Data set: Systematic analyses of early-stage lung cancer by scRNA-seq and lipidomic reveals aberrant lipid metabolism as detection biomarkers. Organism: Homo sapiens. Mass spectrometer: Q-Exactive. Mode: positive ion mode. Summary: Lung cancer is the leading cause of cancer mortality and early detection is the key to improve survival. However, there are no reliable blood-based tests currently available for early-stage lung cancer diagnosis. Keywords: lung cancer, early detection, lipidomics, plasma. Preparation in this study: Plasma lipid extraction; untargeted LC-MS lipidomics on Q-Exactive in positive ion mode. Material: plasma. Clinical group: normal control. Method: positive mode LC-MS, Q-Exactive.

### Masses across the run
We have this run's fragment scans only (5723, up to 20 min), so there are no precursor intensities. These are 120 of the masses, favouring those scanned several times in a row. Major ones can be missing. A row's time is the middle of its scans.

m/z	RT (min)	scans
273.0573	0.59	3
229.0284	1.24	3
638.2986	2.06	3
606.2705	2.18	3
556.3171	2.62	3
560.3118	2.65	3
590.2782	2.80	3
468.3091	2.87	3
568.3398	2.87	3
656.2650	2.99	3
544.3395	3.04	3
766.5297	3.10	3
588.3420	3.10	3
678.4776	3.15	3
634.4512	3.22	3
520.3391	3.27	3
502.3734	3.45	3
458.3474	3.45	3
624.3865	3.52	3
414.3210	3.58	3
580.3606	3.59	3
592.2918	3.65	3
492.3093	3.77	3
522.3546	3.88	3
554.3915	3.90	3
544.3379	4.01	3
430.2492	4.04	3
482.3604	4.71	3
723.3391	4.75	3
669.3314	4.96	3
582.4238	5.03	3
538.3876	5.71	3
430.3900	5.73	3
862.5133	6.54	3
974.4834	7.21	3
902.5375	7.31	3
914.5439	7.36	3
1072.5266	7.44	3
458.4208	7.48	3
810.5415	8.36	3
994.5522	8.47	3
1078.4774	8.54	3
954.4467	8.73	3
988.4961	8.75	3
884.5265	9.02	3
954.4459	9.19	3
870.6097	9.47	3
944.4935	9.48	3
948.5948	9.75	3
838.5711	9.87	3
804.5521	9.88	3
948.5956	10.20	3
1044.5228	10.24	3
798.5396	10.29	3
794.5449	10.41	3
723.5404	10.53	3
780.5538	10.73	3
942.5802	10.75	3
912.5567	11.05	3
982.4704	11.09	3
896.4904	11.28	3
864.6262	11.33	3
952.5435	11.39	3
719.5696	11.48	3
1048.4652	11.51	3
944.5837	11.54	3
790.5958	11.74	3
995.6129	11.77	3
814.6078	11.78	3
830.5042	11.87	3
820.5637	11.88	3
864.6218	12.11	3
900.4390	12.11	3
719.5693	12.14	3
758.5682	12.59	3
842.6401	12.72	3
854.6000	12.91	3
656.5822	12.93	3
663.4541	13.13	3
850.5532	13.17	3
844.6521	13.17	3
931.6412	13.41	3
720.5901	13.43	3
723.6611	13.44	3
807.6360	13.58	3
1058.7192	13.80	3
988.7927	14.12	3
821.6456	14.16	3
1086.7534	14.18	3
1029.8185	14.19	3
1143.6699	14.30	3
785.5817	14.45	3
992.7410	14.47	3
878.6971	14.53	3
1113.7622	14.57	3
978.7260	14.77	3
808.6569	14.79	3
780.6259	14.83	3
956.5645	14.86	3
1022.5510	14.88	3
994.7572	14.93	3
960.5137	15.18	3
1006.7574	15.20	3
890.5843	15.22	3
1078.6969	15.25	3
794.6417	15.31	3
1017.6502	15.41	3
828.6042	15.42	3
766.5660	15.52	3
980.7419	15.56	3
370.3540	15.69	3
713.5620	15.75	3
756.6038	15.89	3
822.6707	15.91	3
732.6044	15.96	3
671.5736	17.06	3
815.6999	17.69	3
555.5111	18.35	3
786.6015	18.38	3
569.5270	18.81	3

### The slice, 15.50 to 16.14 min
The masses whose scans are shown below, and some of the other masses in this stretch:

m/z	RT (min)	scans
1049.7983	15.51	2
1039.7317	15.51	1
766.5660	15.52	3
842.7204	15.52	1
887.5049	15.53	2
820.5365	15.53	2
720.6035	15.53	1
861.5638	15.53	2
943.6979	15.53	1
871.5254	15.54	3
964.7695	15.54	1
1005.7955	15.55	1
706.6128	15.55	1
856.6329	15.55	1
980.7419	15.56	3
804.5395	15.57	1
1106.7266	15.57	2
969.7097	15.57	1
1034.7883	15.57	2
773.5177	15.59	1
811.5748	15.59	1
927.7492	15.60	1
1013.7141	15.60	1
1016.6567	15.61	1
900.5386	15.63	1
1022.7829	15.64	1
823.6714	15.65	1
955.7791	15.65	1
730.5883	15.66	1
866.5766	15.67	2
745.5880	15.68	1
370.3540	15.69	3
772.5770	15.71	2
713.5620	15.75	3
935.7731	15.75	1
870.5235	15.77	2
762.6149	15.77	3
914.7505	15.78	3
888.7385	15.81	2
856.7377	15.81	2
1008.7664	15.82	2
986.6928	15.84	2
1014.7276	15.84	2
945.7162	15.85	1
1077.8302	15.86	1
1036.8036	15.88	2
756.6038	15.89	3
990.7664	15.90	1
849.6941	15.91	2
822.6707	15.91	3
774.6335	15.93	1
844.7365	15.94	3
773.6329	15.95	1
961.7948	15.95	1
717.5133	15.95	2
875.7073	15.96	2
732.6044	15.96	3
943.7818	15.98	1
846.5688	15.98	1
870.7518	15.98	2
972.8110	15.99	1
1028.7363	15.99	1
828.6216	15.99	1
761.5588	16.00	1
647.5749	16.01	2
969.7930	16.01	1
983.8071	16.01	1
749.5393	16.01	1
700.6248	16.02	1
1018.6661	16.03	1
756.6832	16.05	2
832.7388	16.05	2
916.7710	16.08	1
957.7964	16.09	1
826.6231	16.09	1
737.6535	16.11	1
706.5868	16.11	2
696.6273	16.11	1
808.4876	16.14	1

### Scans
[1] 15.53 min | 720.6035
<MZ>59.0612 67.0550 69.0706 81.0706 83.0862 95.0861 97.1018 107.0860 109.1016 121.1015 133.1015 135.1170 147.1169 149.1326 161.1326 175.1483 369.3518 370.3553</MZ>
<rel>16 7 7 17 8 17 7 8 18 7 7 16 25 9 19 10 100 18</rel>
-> By mass alone: 161.1326 C12H17+, 149.1326 C11H17+, 147.1169 C11H15+, 135.1170 C10H15+, 133.1015 C10H13+, 121.1015 C9H13+, 109.1016 C8H13+, 107.0860 C8H11+, 97.1018 C7H13+, 95.0861 C7H11+, 83.0862 C6H11+, 81.0706 C6H9+, 69.0706 C5H9+, 67.0550 C5H7+, 59.0612 C2H7N2+. No formula scored well. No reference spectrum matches.

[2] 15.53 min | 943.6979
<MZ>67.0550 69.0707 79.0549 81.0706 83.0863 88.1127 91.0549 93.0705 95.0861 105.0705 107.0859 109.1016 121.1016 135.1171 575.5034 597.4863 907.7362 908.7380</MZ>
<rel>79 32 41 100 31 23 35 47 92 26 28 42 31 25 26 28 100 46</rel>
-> Tentative composition C58H96NaO8+. Another ion of the same compound would help confirm this. Estimated probability 0.54.
Peaks:
  135.1171: C10H15+
  121.1016: C9H13+
  109.1016: C8H13+
  107.0859: C8H11+
  105.0705: C8H9+
  95.0861: C7H11+
  93.0705: C7H9+
  91.0549: C7H7+
  83.0863: C6H11+
  81.0706: C6H9+
  79.0549: C6H7+
  69.0707: C5H9+
  67.0550: C5H7+

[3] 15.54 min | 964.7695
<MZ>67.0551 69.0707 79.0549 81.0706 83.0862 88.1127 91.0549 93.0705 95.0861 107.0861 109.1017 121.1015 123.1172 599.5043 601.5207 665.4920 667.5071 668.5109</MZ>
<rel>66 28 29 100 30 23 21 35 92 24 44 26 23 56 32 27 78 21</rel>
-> By mass alone: 123.1172 C9H15+, 121.1015 C9H13+, 109.1017 C8H13+, 107.0861 C8H11+, 95.0861 C7H11+, 93.0705 C7H9+, 91.0549 C7H7+, 88.1127 C5H14N+, 83.0862 C6H11+, 81.0706 C6H9+, 79.0549 C6H7+, 69.0707 C5H9+, 67.0551 C5H7+. No formula scored well. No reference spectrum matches.

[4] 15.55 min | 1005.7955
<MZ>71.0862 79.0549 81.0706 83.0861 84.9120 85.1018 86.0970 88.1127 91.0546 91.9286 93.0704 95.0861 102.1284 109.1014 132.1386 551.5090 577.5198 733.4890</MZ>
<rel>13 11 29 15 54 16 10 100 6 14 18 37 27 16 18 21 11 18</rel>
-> By mass alone: 132.1386 C7H18NO+, 109.1014 C8H13+, 102.1284 C6H16N+, 95.0861 C7H11+, 93.0704 C7H9+, 91.0546 C7H7+, 88.1127 C5H14N+, 86.0970 C5H12N+, 85.1018 C6H13+, 83.0861 C6H11+, 81.0706 C6H9+, 79.0549 C6H7+, 71.0862 C5H11+. No formula scored well. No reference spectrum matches.

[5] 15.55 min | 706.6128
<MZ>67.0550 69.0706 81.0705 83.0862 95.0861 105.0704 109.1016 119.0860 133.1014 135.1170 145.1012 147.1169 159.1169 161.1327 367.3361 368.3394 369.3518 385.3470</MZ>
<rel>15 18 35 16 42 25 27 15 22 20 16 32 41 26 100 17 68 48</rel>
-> Probably CE 20:4;O, C47H76O3, as [M+NH4]+. Estimated probability 0.81.
Peaks:
  385.3470: C27H45O+
  369.3518: C27H45+
  367.3361: C27H43+
  161.1327: C12H17+
  159.1169: C12H15+
  147.1169: C11H15+
  145.1012: C11H13+
  135.1170: C10H15+
  133.1014: C10H13+
  119.0860: C9H11+
  109.1016: C8H13+
  105.0704: C8H9+
  95.0861: C7H11+
  83.0862: C6H11+
  81.0705: C6H9+
  69.0706: C5H9+
  67.0550: C5H7+

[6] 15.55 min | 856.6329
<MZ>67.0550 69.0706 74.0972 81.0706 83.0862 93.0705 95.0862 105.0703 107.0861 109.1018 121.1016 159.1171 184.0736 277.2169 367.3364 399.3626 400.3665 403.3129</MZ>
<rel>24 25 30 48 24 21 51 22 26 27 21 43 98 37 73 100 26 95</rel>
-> By mass alone: 159.1171 C12H15+, 121.1016 C9H13+, 109.1018 C8H13+, 107.0861 C8H11+, 105.0703 C8H9+, 95.0862 C7H11+, 93.0705 C7H9+, 83.0862 C6H11+, 81.0706 C6H9+, 74.0972 C4H12N+, 69.0706 C5H9+, 67.0550 C5H7+. No formula scored well. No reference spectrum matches.

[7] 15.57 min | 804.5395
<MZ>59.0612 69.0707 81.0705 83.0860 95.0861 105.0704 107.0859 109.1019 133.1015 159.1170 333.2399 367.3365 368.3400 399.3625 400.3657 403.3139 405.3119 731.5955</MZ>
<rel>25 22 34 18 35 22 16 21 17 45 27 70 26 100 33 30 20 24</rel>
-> By mass alone: 159.1170 C12H15+, 133.1015 C10H13+, 109.1019 C8H13+, 107.0859 C8H11+, 105.0704 C8H9+, 95.0861 C7H11+, 83.0860 C6H11+, 81.0705 C6H9+, 69.0707 C5H9+, 59.0612 C2H7N2+. No formula scored well. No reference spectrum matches.

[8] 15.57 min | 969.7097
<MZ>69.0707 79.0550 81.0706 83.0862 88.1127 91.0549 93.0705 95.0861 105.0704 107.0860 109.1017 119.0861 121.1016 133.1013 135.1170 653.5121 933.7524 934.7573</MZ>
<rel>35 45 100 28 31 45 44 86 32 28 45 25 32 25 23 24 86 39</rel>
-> By mass alone: 135.1170 C10H15+, 133.1013 C10H13+, 121.1016 C9H13+, 119.0861 C9H11+, 109.1017 C8H13+, 107.0860 C8H11+, 105.0704 C8H9+, 95.0861 C7H11+, 93.0705 C7H9+, 91.0549 C7H7+, 88.1127 C5H14N+, 83.0862 C6H11+, 81.0706 C6H9+, 79.0550 C6H7+, 69.0707 C5H9+. No formula scored well. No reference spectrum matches.

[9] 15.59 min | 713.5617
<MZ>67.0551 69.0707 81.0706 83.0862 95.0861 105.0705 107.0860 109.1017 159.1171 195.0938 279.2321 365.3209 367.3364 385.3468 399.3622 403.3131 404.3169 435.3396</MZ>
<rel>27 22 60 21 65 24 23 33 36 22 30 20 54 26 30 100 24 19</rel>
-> By mass alone: 159.1171 C12H15+, 109.1017 C8H13+, 107.0860 C8H11+, 105.0705 C8H9+, 95.0861 C7H11+, 83.0862 C6H11+, 81.0706 C6H9+, 69.0707 C5H9+, 67.0551 C5H7+. No formula scored well. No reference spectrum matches.

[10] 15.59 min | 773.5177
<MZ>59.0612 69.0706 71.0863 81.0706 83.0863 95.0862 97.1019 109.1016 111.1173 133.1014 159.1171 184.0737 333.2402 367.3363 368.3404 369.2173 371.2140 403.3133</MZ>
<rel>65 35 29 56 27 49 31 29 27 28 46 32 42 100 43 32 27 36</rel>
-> By mass alone: 159.1171 C12H15+, 133.1014 C10H13+, 111.1173 C8H15+, 109.1016 C8H13+, 97.1019 C7H13+, 95.0862 C7H11+, 83.0863 C6H11+, 81.0706 C6H9+, 71.0863 C5H11+, 69.0706 C5H9+, 59.0612 C2H7N2+. No formula scored well. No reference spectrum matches.

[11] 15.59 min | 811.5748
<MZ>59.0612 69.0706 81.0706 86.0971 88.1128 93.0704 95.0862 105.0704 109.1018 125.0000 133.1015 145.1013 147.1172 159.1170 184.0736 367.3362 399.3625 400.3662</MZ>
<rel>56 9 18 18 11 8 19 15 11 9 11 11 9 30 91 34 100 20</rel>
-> By mass alone: 159.1170 C12H15+, 147.1172 C11H15+, 145.1013 C11H13+, 133.1015 C10H13+, 109.1018 C8H13+, 105.0704 C8H9+, 95.0862 C7H11+, 93.0704 C7H9+, 88.1128 C5H14N+, 86.0971 C5H12N+, 81.0706 C6H9+, 69.0706 C5H9+, 59.0612 C2H7N2+. No formula scored well. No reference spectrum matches.

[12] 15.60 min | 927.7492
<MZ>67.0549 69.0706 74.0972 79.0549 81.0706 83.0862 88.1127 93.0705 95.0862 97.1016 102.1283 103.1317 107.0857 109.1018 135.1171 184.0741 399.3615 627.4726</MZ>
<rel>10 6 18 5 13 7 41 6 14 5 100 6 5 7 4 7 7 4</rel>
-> Tentative composition C61H99O6+. Another ion of the same compound would help confirm this. Much of the strong signal is not assigned to this ion.

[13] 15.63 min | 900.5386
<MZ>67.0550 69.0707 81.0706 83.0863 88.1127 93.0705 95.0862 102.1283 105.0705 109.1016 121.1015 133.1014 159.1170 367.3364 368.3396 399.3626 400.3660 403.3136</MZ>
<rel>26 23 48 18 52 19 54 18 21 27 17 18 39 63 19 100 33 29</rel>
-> By mass alone: 159.1170 C12H15+, 133.1014 C10H13+, 121.1015 C9H13+, 109.1016 C8H13+, 105.0705 C8H9+, 102.1283 C6H16N+, 95.0862 C7H11+, 93.0705 C7H9+, 88.1127 C5H14N+, 83.0863 C6H11+, 81.0706 C6H9+, 69.0707 C5H9+, 67.0550 C5H7+. No formula scored well. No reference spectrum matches.

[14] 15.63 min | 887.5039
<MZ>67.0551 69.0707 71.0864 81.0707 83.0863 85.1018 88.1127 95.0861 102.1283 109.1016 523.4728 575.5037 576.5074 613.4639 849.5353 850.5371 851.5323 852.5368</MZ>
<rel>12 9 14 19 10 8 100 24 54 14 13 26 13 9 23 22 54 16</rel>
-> Mass differences fit HCl to 851.5323. By mass alone: 109.1016 C8H13+, 102.1283 C6H16N+, 95.0861 C7H11+, 88.1127 C5H14N+, 85.1018 C6H13+, 83.0863 C6H11+, 81.0707 C6H9+, 71.0864 C5H11+, 69.0707 C5H9+, 67.0551 C5H7+. No formula scored well. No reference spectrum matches.

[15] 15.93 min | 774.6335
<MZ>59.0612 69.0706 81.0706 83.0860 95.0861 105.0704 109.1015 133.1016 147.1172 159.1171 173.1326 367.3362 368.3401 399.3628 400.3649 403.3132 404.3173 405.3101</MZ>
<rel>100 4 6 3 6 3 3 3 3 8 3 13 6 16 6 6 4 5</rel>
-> By mass alone: 159.1171 C12H15+, 95.0861 C7H11+, 81.0706 C6H9+, 59.0612 C2H7N2+. No formula scored well. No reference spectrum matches.

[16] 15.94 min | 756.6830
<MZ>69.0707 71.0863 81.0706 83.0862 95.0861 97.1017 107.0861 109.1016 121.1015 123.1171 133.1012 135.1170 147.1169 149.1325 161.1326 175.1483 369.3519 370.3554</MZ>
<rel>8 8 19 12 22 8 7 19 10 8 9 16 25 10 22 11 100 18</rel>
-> By mass alone: 161.1326 C12H17+, 149.1325 C11H17+, 147.1169 C11H15+, 135.1170 C10H15+, 133.1012 C10H13+, 123.1171 C9H15+, 121.1015 C9H13+, 109.1016 C8H13+, 107.0861 C8H11+, 97.1017 C7H13+, 95.0861 C7H11+, 83.0862 C6H11+, 81.0706 C6H9+, 71.0863 C5H11+, 69.0707 C5H9+. Tentative formulas, best first: C49H90NO4+, score 0.28. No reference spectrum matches.

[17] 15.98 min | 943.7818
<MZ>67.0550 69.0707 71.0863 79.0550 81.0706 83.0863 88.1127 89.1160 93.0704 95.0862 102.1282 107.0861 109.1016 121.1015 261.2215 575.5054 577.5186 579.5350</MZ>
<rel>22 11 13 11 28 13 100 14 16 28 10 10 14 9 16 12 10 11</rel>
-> By mass alone: 121.1015 C9H13+, 109.1016 C8H13+, 107.0861 C8H11+, 102.1282 C6H16N+, 95.0862 C7H11+, 93.0704 C7H9+, 88.1127 C5H14N+, 83.0863 C6H11+, 81.0706 C6H9+, 79.0550 C6H7+, 71.0863 C5H11+, 69.0707 C5H9+, 67.0550 C5H7+. No formula scored well. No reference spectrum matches.

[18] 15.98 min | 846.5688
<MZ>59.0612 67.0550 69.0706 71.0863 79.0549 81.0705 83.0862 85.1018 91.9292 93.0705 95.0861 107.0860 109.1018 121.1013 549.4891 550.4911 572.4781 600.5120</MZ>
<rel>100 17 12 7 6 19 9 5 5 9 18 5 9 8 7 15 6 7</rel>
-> By mass alone: 121.1013 C9H13+, 109.1018 C8H13+, 107.0860 C8H11+, 95.0861 C7H11+, 93.0705 C7H9+, 85.1018 C6H13+, 83.0862 C6H11+, 81.0705 C6H9+, 79.0549 C6H7+, 71.0863 C5H11+, 69.0706 C5H9+, 67.0550 C5H7+, 59.0612 C2H7N2+. No formula scored well. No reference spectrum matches.

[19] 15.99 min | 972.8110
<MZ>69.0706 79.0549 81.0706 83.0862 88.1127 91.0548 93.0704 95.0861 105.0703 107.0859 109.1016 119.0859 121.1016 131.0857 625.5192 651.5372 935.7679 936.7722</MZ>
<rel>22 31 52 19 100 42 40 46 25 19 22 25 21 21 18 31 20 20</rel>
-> By mass alone: 131.0857 C10H11+, 121.1016 C9H13+, 119.0859 C9H11+, 109.1016 C8H13+, 107.0859 C8H11+, 105.0703 C8H9+, 95.0861 C7H11+, 93.0704 C7H9+, 91.0548 C7H7+, 88.1127 C5H14N+, 83.0862 C6H11+, 81.0706 C6H9+, 79.0549 C6H7+, 69.0706 C5H9+. No formula scored well. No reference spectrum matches.

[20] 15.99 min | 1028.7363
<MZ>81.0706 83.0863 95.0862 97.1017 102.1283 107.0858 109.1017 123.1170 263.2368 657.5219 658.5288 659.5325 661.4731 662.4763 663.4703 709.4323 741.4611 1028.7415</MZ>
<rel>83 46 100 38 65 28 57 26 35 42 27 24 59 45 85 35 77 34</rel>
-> By mass alone: 123.1170 C9H15+, 109.1017 C8H13+, 107.0858 C8H11+, 102.1283 C6H16N+, 97.1017 C7H13+, 95.0862 C7H11+, 83.0863 C6H11+, 81.0706 C6H9+. No formula scored well. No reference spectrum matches.

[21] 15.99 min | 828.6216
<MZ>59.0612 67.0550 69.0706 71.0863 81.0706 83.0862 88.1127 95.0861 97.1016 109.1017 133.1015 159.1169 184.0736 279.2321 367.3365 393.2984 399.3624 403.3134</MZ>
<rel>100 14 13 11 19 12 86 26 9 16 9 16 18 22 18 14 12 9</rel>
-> By mass alone: 159.1169 C12H15+, 133.1015 C10H13+, 109.1017 C8H13+, 97.1016 C7H13+, 95.0861 C7H11+, 88.1127 C5H14N+, 83.0862 C6H11+, 81.0706 C6H9+, 71.0863 C5H11+, 69.0706 C5H9+, 67.0550 C5H7+, 59.0612 C2H7N2+. No formula scored well. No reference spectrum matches.

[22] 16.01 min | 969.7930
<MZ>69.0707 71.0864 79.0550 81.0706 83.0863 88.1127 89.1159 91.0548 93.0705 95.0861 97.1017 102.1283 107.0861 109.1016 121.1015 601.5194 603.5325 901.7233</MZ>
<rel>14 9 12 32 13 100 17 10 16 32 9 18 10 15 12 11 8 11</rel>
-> By mass alone: 121.1015 C9H13+, 109.1016 C8H13+, 107.0861 C8H11+, 102.1283 C6H16N+, 97.1017 C7H13+, 95.0861 C7H11+, 93.0705 C7H9+, 91.0548 C7H7+, 88.1127 C5H14N+, 83.0863 C6H11+, 81.0706 C6H9+, 79.0550 C6H7+, 71.0864 C5H11+, 69.0707 C5H9+. No formula scored well. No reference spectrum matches.

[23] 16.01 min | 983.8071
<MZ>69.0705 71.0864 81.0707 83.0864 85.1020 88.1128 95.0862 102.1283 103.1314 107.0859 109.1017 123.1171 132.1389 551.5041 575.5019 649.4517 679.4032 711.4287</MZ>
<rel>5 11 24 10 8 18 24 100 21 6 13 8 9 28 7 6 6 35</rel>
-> By mass alone: 132.1389 C7H18NO+, 123.1171 C9H15+, 109.1017 C8H13+, 107.0859 C8H11+, 102.1283 C6H16N+, 95.0862 C7H11+, 88.1128 C5H14N+, 85.1020 C6H13+, 83.0864 C6H11+, 81.0707 C6H9+, 71.0864 C5H11+, 69.0705 C5H9+. No formula scored well. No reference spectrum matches.

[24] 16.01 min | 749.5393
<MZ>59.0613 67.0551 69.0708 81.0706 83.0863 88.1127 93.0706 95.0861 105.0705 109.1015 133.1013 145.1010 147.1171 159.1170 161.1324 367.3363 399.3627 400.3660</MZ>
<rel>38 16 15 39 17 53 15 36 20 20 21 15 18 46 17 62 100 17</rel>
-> By mass alone: 159.1170 C12H15+, 147.1171 C11H15+, 133.1013 C10H13+, 109.1015 C8H13+, 105.0705 C8H9+, 95.0861 C7H11+, 93.0706 C7H9+, 88.1127 C5H14N+, 83.0863 C6H11+, 81.0706 C6H9+, 69.0708 C5H9+, 67.0551 C5H7+, 59.0613 C2H7N2+. No formula scored well. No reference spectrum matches.

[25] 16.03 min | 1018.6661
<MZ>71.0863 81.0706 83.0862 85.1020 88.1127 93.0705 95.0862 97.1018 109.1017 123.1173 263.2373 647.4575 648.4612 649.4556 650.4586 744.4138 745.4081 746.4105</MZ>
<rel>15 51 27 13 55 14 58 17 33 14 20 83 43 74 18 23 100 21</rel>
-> By mass alone: 123.1173 C9H15+, 109.1017 C8H13+, 97.1018 C7H13+, 95.0862 C7H11+, 93.0705 C7H9+, 88.1127 C5H14N+, 85.1020 C6H13+, 83.0862 C6H11+, 81.0706 C6H9+, 71.0863 C5H11+. No formula scored well. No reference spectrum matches.

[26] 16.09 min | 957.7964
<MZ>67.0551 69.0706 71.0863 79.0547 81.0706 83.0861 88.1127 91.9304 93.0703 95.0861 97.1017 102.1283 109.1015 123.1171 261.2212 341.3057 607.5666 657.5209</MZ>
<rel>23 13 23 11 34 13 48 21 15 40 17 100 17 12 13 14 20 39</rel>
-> Tentative composition C63H105O6+. Another ion of the same compound would help confirm this. Estimated probability 0.74.
Peaks:
  607.5666: C39H75O4+
  341.3057: C21H41O3+
  261.2212: C18H29O+
  123.1171: C9H15+
  109.1015: C8H13+
  97.1017: C7H13+
  95.0861: C7H11+
  93.0703: C7H9+
  83.0861: C6H11+
  81.0706: C6H9+
  79.0547: C6H7+
  71.0863: C5H11+
  69.0706: C5H9+
  67.0551: C5H7+

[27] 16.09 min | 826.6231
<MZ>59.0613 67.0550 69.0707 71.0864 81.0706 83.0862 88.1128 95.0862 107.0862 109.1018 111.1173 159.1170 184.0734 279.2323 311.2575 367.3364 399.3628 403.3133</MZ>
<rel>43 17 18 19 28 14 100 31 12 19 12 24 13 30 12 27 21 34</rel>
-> By mass alone: 159.1170 C12H15+, 111.1173 C8H15+, 109.1018 C8H13+, 107.0862 C8H11+, 95.0862 C7H11+, 88.1128 C5H14N+, 83.0862 C6H11+, 81.0706 C6H9+, 71.0864 C5H11+, 69.0707 C5H9+, 67.0550 C5H7+, 59.0613 C2H7N2+. No formula scored well. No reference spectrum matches.

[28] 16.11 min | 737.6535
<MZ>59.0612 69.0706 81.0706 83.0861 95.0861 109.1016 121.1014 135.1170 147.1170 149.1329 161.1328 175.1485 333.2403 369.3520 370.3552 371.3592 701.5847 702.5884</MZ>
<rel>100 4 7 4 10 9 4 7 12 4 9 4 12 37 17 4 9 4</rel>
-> Tentative composition C48H85N2O3+. Another ion of the same compound would help confirm this. Estimated probability 0.70.
Peaks:
  369.3520: C27H45+
  175.1485: C13H19+
  161.1328: C12H17+
  147.1170: C11H15+
  135.1170: C10H15+
  109.1016: C8H13+
  95.0861: C7H11+
  81.0706: C6H9+
  59.0612: C2H7N2+

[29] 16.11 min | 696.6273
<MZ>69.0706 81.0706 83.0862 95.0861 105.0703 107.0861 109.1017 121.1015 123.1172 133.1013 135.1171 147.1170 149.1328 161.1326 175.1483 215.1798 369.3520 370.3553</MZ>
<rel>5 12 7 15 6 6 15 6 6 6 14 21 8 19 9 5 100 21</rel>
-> Ion C46H82NO3+, likely [M+NH4]+ of C46H78O3; structure open. Estimated probability 0.73.
Peaks:
  369.3520: C27H45+
  215.1798: C16H23+
  175.1483: C13H19+
  161.1326: C12H17+
  149.1328: C11H17+
  147.1170: C11H15+
  135.1171: C10H15+
  133.1013: C10H13+
  123.1172: C9H15+
  121.1015: C9H13+
  109.1017: C8H13+
  107.0861: C8H11+
  105.0703: C8H9+
  95.0861: C7H11+
  83.0862: C6H11+
  81.0706: C6H9+
  69.0706: C5H9+

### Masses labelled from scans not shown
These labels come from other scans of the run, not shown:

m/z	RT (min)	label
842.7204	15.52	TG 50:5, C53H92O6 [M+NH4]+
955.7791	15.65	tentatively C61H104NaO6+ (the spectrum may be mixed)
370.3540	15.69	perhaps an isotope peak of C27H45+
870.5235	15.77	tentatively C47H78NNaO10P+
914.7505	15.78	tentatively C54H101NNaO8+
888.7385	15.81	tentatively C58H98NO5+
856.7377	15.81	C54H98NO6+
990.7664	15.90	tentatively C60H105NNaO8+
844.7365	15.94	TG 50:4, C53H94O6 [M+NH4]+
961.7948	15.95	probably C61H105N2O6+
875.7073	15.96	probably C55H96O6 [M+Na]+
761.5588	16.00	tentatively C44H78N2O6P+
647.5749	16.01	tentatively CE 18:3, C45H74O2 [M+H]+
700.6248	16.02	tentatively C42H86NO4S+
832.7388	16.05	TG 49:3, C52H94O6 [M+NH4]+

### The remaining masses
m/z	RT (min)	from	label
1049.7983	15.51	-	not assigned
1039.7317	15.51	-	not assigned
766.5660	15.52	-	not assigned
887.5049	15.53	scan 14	not assigned
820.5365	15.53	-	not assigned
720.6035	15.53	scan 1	not assigned
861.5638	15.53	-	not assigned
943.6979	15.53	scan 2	tentatively C58H96NaO8+
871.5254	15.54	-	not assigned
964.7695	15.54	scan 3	not assigned
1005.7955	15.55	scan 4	not assigned
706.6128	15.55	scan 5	likely CE 20:4;O, C47H76O3 [M+NH4]+
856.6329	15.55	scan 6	not assigned
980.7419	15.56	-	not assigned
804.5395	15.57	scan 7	not assigned
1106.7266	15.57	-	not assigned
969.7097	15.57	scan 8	not assigned
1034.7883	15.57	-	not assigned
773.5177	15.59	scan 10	not assigned
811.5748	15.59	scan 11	not assigned
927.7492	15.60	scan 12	tentatively C61H99O6+ (the spectrum may be mixed)
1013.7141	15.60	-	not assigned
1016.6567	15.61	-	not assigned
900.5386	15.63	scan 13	not assigned
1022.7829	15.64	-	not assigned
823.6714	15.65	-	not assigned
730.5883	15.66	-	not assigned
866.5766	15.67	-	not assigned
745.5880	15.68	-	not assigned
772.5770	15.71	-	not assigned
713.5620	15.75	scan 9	not assigned
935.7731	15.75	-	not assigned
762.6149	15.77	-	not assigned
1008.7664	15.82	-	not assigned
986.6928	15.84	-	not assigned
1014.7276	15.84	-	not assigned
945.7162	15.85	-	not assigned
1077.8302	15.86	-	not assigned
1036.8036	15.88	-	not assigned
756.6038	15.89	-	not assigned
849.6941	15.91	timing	probably [M+Na]+ of the molecule that gives 844.7365 (TG 50:4)
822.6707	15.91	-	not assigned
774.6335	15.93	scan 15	not assigned
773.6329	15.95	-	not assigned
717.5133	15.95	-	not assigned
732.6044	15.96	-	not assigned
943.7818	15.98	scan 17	not assigned
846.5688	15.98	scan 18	not assigned
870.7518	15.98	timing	probably [M+NH4]+ of the molecule that gives 875.7073 (C55H96O6)
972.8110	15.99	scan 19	not assigned
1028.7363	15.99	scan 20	not assigned
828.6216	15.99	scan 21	not assigned
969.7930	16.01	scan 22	not assigned
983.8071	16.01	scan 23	not assigned
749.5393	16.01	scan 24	not assigned
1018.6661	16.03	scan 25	not assigned
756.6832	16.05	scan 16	not assigned
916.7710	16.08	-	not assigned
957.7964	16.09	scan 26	tentatively C63H105O6+
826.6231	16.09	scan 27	not assigned
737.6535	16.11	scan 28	tentatively C48H85N2O3+
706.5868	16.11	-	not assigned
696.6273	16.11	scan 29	probably C46H78O3 [M+NH4]+
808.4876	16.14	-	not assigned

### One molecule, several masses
- At 15.94 min, 2 masses probably come from one molecule, TG 50:4 (C53H94O6): 844.7365 [M+NH4]+ and 849.6941 [M+Na]+.
- At 15.96 min, 2 masses probably come from one molecule, C55H96O6: 875.7073 [M+Na]+ and 870.7518 [M+NH4]+.